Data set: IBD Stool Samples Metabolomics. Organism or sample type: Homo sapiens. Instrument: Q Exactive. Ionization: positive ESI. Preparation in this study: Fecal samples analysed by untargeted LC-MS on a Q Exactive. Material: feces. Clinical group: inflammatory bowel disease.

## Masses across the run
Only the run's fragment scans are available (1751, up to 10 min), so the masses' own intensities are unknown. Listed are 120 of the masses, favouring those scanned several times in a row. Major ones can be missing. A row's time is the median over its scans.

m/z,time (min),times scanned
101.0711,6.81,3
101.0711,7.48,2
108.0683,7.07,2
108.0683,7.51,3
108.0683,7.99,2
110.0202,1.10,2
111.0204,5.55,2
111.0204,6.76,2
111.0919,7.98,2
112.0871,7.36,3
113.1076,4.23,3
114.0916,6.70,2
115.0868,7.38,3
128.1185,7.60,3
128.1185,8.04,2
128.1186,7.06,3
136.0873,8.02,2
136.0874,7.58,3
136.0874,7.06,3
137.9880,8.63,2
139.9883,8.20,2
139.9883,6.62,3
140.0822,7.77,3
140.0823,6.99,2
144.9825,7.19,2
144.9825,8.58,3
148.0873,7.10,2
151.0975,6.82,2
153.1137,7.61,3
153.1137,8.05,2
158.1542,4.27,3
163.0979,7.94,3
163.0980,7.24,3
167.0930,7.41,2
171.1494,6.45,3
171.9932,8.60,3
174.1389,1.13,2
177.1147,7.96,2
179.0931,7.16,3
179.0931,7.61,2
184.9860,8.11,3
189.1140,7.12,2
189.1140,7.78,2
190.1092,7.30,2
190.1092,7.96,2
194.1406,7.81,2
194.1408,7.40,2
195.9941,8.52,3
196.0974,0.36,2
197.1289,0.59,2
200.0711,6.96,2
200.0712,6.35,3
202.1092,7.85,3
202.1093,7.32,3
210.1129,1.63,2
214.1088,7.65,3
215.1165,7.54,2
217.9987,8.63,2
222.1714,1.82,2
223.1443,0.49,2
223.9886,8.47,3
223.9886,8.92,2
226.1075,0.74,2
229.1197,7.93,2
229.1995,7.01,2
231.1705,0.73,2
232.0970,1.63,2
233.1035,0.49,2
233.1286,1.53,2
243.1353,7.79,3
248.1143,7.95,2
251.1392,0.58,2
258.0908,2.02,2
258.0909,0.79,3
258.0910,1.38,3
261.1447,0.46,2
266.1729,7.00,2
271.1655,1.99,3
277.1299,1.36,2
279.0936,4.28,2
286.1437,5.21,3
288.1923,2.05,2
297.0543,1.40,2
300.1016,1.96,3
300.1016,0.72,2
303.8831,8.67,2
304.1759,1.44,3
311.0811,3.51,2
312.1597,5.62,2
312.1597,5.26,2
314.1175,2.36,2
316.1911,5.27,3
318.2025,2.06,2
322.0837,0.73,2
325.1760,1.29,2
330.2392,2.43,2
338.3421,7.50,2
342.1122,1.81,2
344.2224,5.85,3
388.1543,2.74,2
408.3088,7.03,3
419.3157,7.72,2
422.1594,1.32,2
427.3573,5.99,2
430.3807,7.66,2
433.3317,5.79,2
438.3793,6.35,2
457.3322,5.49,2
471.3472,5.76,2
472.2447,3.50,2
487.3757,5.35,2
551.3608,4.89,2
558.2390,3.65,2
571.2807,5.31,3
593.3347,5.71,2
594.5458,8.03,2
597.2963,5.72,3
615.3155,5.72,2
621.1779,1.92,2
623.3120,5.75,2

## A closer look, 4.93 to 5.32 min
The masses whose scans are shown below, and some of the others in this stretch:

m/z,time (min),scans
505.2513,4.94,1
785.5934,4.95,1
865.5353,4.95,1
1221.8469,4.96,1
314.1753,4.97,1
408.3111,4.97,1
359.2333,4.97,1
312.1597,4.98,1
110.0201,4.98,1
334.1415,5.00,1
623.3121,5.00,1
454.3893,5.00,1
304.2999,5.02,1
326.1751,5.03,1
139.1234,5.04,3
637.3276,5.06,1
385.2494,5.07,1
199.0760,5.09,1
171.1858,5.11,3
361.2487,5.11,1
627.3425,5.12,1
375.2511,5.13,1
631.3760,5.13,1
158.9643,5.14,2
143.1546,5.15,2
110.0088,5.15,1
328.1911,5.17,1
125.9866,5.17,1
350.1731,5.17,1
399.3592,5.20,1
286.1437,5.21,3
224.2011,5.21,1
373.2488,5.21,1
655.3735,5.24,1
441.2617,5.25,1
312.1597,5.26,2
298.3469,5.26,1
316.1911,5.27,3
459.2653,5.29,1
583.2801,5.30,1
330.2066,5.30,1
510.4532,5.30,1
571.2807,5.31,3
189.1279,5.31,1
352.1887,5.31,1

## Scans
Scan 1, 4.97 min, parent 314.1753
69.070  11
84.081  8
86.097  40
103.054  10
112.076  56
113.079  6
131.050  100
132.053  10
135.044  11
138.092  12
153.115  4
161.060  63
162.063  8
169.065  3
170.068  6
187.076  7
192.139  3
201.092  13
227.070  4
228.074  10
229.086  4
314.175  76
Ion formula C19H24NO3+; adduct and structure open. Confidence 1.00. Class: Benzodioxoles.
Peak assignments:
- 69.070 C5H9+
- 84.081 C5H10N+
- 86.097 C5H12N+
- 103.054 C8H7+
- 112.076 C6H10NO+
- 131.050 C9H7O+
- 135.044 C8H7O2+
- 138.092 C8H12NO+
- 161.060 C10H9O2+
- 187.076 C12H11O2+
- 201.092 C13H13O2+
- 227.070 C14H11O3+ (C5H13N lost)
- 229.086 C14H13O3+ (C5H11N lost)
- 314.175 C19H24NO3+ precursor

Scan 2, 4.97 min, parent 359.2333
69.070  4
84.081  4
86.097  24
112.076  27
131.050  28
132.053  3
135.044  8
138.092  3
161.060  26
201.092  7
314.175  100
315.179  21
Losses from the precursor: C2H7N to 314.175. Ranked ion formulas (unconfirmed): C21H31N2O3+, score 0.69. Top candidate: [M+H]+ of C21H30N2O3. Assuming C21H31N2O3+: fragment formulas: 314.175 C19H24NO3+, 201.092 C13H13O2+, 161.060 C10H9O2+, 135.044 C8H7O2+, 131.050 C9H7O+, 112.076 C6H10NO+, 86.097 C5H12N+. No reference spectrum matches.

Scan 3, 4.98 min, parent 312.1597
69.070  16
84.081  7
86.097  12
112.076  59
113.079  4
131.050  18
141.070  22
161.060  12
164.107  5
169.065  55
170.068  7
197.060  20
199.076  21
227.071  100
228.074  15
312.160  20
Ion formula C19H22NO3+; adduct and structure open. Confidence 1.00.
Peak assignments:
- 69.070 C5H9+
- 84.081 C5H10N+
- 86.097 C5H12N+
- 112.076 C6H10NO+
- 131.050 C9H7O+
- 141.070 C11H9+
- 161.060 C10H9O2+
- 164.107 C10H14NO+
- 169.065 C12H9O+
- 197.060 C13H9O2+
- 199.076 C13H11O2+
- 227.071 C14H11O3+ (C5H11N lost)
- 312.160 C19H22NO3+ precursor

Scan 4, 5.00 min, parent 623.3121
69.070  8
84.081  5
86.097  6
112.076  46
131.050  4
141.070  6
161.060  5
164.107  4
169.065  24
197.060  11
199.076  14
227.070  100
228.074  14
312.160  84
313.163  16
Ion formula C38H43N2O6+; adduct and structure open. Confidence 0.99. Class: Benzodioxoles.
Peak assignments:
- 69.070 C5H9+
- 84.081 C5H10N+
- 86.097 C5H12N+
- 112.076 C6H10NO+
- 141.070 C11H9+
- 161.060 C10H9O2+
- 164.107 C10H14NO+
- 169.065 C12H9O+
- 197.060 C13H9O2+
- 199.076 C13H11O2+
- 227.070 C14H11O3+
- 312.160 C19H22NO3+

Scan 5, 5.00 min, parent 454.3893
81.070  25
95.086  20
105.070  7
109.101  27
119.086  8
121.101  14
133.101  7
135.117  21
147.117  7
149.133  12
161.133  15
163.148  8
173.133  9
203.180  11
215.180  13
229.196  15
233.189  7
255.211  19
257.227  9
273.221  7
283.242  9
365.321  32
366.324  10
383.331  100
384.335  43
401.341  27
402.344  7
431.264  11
Likely formula C27H48O4 ([M+NH4]+, ion C27H52NO4+). Confidence 0.95. Class: Steroids and steroid derivatives.
Peak assignments:
- 81.070 C6H9+
- 95.086 C7H11+
- 105.070 C8H9+
- 109.101 C8H13+
- 119.086 C9H11+
- 121.101 C9H13+
- 133.101 C10H13+
- 135.117 C10H15+
- 147.117 C11H15+
- 149.133 C11H17+
- 161.133 C12H17+
- 163.148 C12H19+
- 173.133 C13H17+
- 203.180 C15H23+
- 215.180 C16H23+
- 229.196 C17H25+
- 233.189 C16H25O+
- 365.321 C27H41+
- 383.331 C27H43O+
- 401.341 C27H45O2+ (2 H2O + NH3 lost)

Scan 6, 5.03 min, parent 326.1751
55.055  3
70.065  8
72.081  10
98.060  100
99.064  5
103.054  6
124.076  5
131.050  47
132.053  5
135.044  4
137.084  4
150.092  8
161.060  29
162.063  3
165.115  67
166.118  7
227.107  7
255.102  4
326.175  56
Ion formula C20H24NO3+; adduct and structure open. Confidence 1.00.
Peak assignments:
- 70.065 C4H8N+
- 72.081 C4H10N+
- 98.060 C5H8NO+
- 103.054 C8H7+
- 124.076 C7H10NO+
- 131.050 C9H7O+
- 150.092 C9H12NO+
- 161.060 C10H9O2+
- 165.115 C10H15NO+•
- 227.107 C15H15O2+ (C5H9NO lost)
- 326.175 C20H24NO3+ precursor

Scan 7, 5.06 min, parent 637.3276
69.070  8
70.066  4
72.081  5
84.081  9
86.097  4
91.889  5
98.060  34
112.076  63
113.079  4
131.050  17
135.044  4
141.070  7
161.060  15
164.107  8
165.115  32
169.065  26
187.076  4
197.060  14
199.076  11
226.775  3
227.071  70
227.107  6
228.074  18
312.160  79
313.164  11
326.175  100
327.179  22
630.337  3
By mass alone: 164.107 C10H14NO+, 141.070 C11H9+, 112.076 C6H10NO+, 98.060 C5H8NO+, 84.081 C5H10N+, 72.081 C4H10N+, 69.070 C5H9+. Ranked ion formulas (unconfirmed): C39H45N2O6+, score 0.23. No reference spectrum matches.

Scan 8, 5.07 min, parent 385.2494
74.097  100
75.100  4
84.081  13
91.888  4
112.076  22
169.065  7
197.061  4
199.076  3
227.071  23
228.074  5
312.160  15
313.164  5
Ranked ion formulas (unconfirmed): C23H33N2O3+, score 0.62. Top candidate: [M+H]+ of C23H32N2O3. Assuming C23H33N2O3+: assigned ions: 312.160 C19H22NO3+, 227.071 C14H11O3+, 169.065 C12H9O+, 112.076 C6H10NO+, 84.081 C5H10N+, 74.097 C4H12N+. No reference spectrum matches.

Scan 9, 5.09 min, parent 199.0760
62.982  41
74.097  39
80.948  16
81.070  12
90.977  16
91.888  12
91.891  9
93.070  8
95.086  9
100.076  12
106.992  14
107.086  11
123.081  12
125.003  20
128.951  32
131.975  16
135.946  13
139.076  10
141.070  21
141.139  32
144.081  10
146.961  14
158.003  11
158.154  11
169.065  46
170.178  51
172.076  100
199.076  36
Losses from the precursor: CH2O to 169.065. By mass alone: 141.070 C11H9+, 123.081 C8H11O+, 93.070 C7H9+, 74.097 C4H12N+. No formula scored well. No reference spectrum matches.

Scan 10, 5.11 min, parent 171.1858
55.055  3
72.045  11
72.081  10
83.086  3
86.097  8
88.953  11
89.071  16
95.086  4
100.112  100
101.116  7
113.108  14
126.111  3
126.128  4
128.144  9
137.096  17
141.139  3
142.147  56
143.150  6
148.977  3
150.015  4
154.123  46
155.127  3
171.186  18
Likely formula C10H22N2 ([M+H]+, ion C10H23N2+). Confidence 0.88.
Peak assignments:
- 72.081 C4H10N+ (C6H13N lost)
- 86.097 C5H12N+ (C5H11N lost)
- 100.112 C6H14N+ (C4H9N lost)
- 113.108 C6H13N2+ (C4H10 lost)
- 126.128 C8H16N+ (C2H7N lost)
- 128.144 C8H18N+ (C2H5N lost)
- 171.186 C10H23N2+ precursor

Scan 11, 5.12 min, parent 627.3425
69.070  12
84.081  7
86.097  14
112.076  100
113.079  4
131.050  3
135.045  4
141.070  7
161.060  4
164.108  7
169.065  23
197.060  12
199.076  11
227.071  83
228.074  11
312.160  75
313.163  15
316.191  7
Best ion formula, uncertain: C38H47N2O6+. This ion alone may not settle the call. Confidence 0.61.
Peak assignments:
- 69.070 C5H9+
- 84.081 C5H10N+
- 86.097 C5H12N+
- 112.076 C6H10NO+
- 141.070 C11H9+
- 161.060 C10H9O2+
- 164.108 C10H14NO+
- 169.065 C12H9O+
- 197.060 C13H9O2+
- 199.076 C13H11O2+
- 227.071 C14H11O3+
- 312.160 C19H22NO3+
- 316.191 C19H26NO3+

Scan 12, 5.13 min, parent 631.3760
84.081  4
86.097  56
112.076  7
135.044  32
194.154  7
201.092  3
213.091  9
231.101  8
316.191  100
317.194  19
Ion formula C38H51N2O6+; adduct and structure open. Confidence 0.95.
Peak assignments:
- 86.097 C5H12N+
- 112.076 C6H10NO+
- 135.044 C8H7O2+
- 194.154 C12H20NO+
- 213.091 C14H13O2+
- 231.101 C14H15O3+
- 316.191 C19H26NO3+

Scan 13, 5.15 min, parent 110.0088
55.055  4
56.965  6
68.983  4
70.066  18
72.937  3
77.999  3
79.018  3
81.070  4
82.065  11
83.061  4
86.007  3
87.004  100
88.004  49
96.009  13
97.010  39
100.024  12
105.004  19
Probably not a sample metabolite as such: magnesium adduct ion, MgC3H4NO2+. Confidence 0.94.

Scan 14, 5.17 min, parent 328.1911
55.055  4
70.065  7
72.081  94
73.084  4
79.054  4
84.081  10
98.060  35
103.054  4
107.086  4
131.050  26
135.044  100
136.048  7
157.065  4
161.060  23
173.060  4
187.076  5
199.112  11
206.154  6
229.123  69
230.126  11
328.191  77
Ion formula C20H26NO3+; adduct and structure open. Confidence 1.00.
Peak assignments:
- 55.055 C4H7+
- 70.065 C4H8N+
- 72.081 C4H10N+
- 79.054 C6H7+
- 84.081 C5H10N+
- 98.060 C5H8NO+
- 107.086 C8H11+
- 131.050 C9H7O+
- 135.044 C8H7O2+
- 161.060 C10H9O2+
- 187.076 C12H11O2+
- 199.112 C14H15O+
- 206.154 C13H20NO+
- 229.123 C15H17O2+ (C5H9NO lost)
- 328.191 C20H26NO3+ precursor

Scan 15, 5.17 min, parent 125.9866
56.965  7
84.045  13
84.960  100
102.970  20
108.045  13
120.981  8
Probably not a sample metabolite as such: calcium adduct ion, CaC3H4NO2+. Confidence 0.65.

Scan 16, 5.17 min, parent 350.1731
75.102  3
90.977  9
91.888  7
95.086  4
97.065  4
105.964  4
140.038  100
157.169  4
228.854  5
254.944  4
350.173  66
Ion formula C20H25NNaO3+; adduct and structure open. This ion alone may not settle the call. Some main peaks are unassigned, so the spectrum may be mixed.

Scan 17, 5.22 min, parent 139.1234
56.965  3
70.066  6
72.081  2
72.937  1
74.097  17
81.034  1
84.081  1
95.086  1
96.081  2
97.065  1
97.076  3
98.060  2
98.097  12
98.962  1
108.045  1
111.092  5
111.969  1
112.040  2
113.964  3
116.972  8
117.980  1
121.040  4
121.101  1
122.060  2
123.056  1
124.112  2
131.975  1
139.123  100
Best ion formula, uncertain: C8H15N2+. The call may need more than this one scan. Confidence 0.73.
Peak assignments:
- 70.066 C4H8N+ (C4H7N lost)
- 72.081 C4H10N+ (C4H5N lost)
- 74.097 C4H12N+ (C4H3N lost)
- 84.081 C5H10N+ (C3H5N lost)
- 95.086 C7H11+ (CH4N2 lost)
- 96.081 C6H10N+ (C2H5N lost)
- 97.076 C5H9N2+ (C3H6 lost)
- 98.097 C6H12N+ (C2H3N lost)
- 111.092 C6H11N2+ (C2H4 lost)
- 139.123 C8H15N2+ precursor

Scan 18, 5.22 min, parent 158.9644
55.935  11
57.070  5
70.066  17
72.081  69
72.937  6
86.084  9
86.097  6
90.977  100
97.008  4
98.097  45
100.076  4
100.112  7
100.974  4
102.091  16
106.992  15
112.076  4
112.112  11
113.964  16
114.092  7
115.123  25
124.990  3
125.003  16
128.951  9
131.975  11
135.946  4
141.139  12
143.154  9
No formula scored well. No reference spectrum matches.

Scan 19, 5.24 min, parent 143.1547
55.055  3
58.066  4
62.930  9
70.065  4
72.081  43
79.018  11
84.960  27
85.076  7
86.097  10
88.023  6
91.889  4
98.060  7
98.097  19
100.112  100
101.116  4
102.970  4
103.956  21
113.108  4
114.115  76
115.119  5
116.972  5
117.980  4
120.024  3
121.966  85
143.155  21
Likely formula C8H18N2 ([M+H]+, ion C8H19N2+). Confidence 0.80.
Peak assignments:
- 58.066 C3H8N+ (C5H11N lost)
- 70.065 C4H8N+ (C4H11N lost)
- 72.081 C4H10N+ (C4H9N lost)
- 85.076 C4H9N2+ (C4H10 lost)
- 86.097 C5H12N+ (C3H7N lost)
- 98.097 C6H12N+ (C2H7N lost)
- 100.112 C6H14N+ (C2H5N lost)
- 113.108 C6H13N2+ (C2H6 lost)
- 143.155 C8H19N2+ precursor

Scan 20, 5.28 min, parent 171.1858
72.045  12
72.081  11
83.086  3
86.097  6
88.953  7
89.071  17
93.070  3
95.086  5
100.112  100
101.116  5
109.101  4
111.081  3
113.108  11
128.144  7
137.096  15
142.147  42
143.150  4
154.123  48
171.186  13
Likely formula C10H22N2 ([M+H]+, ion C10H23N2+). Confidence 0.82.
Peak assignments:
- 72.081 C4H10N+ (C6H13N lost)
- 86.097 C5H12N+ (C5H11N lost)
- 100.112 C6H14N+ (C4H9N lost)
- 113.108 C6H13N2+ (C4H10 lost)
- 128.144 C8H18N+ (C2H5N lost)
- 171.186 C10H23N2+ precursor

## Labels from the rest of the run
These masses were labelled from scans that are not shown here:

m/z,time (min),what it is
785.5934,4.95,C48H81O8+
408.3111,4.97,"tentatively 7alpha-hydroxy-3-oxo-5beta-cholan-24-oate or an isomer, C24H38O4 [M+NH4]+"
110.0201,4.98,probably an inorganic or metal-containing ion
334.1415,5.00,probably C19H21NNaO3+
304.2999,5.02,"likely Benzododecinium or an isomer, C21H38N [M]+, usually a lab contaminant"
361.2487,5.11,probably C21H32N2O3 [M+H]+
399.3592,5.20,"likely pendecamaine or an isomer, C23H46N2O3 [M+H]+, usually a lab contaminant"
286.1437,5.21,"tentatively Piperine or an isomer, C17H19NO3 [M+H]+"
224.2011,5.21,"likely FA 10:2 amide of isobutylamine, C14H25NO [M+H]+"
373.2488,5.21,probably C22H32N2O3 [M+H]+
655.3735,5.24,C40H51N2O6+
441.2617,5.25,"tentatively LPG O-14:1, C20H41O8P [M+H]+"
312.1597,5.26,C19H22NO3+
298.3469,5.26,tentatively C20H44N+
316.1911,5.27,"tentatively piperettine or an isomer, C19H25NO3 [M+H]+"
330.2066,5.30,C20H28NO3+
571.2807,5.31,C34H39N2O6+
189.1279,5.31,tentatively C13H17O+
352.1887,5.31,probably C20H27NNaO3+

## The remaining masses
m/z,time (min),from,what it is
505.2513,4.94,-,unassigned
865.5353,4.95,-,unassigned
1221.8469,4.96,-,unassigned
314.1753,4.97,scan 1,C19H24NO3+
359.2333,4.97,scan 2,unassigned
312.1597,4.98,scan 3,C19H22NO3+
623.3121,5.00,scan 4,C38H43N2O6+
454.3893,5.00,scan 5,probably C27H48O4 [M+NH4]+
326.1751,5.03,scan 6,C20H24NO3+
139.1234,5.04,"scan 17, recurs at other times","tentatively C8H15N2+ (perhaps background, or a peak's tail)"
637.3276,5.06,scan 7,unassigned
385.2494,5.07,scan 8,unassigned
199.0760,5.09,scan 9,unassigned
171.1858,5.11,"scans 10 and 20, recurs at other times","probably C10H22N2 [M+H]+ (perhaps background, or a peak's tail)"
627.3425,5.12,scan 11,tentatively C38H47N2O6+
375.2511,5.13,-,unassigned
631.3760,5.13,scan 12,C38H51N2O6+
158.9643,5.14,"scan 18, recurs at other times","unassigned (perhaps background, or a peak's tail)"
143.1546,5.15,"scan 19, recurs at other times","probably C8H18N2 [M+H]+ (perhaps background, or a peak's tail)"
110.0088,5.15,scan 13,probably a magnesium adduct ion
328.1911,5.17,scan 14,C20H26NO3+
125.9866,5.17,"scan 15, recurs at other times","probably a calcium adduct ion (perhaps background, or a peak's tail)"
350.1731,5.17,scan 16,probably C20H25NNaO3+ (the spectrum may be mixed)
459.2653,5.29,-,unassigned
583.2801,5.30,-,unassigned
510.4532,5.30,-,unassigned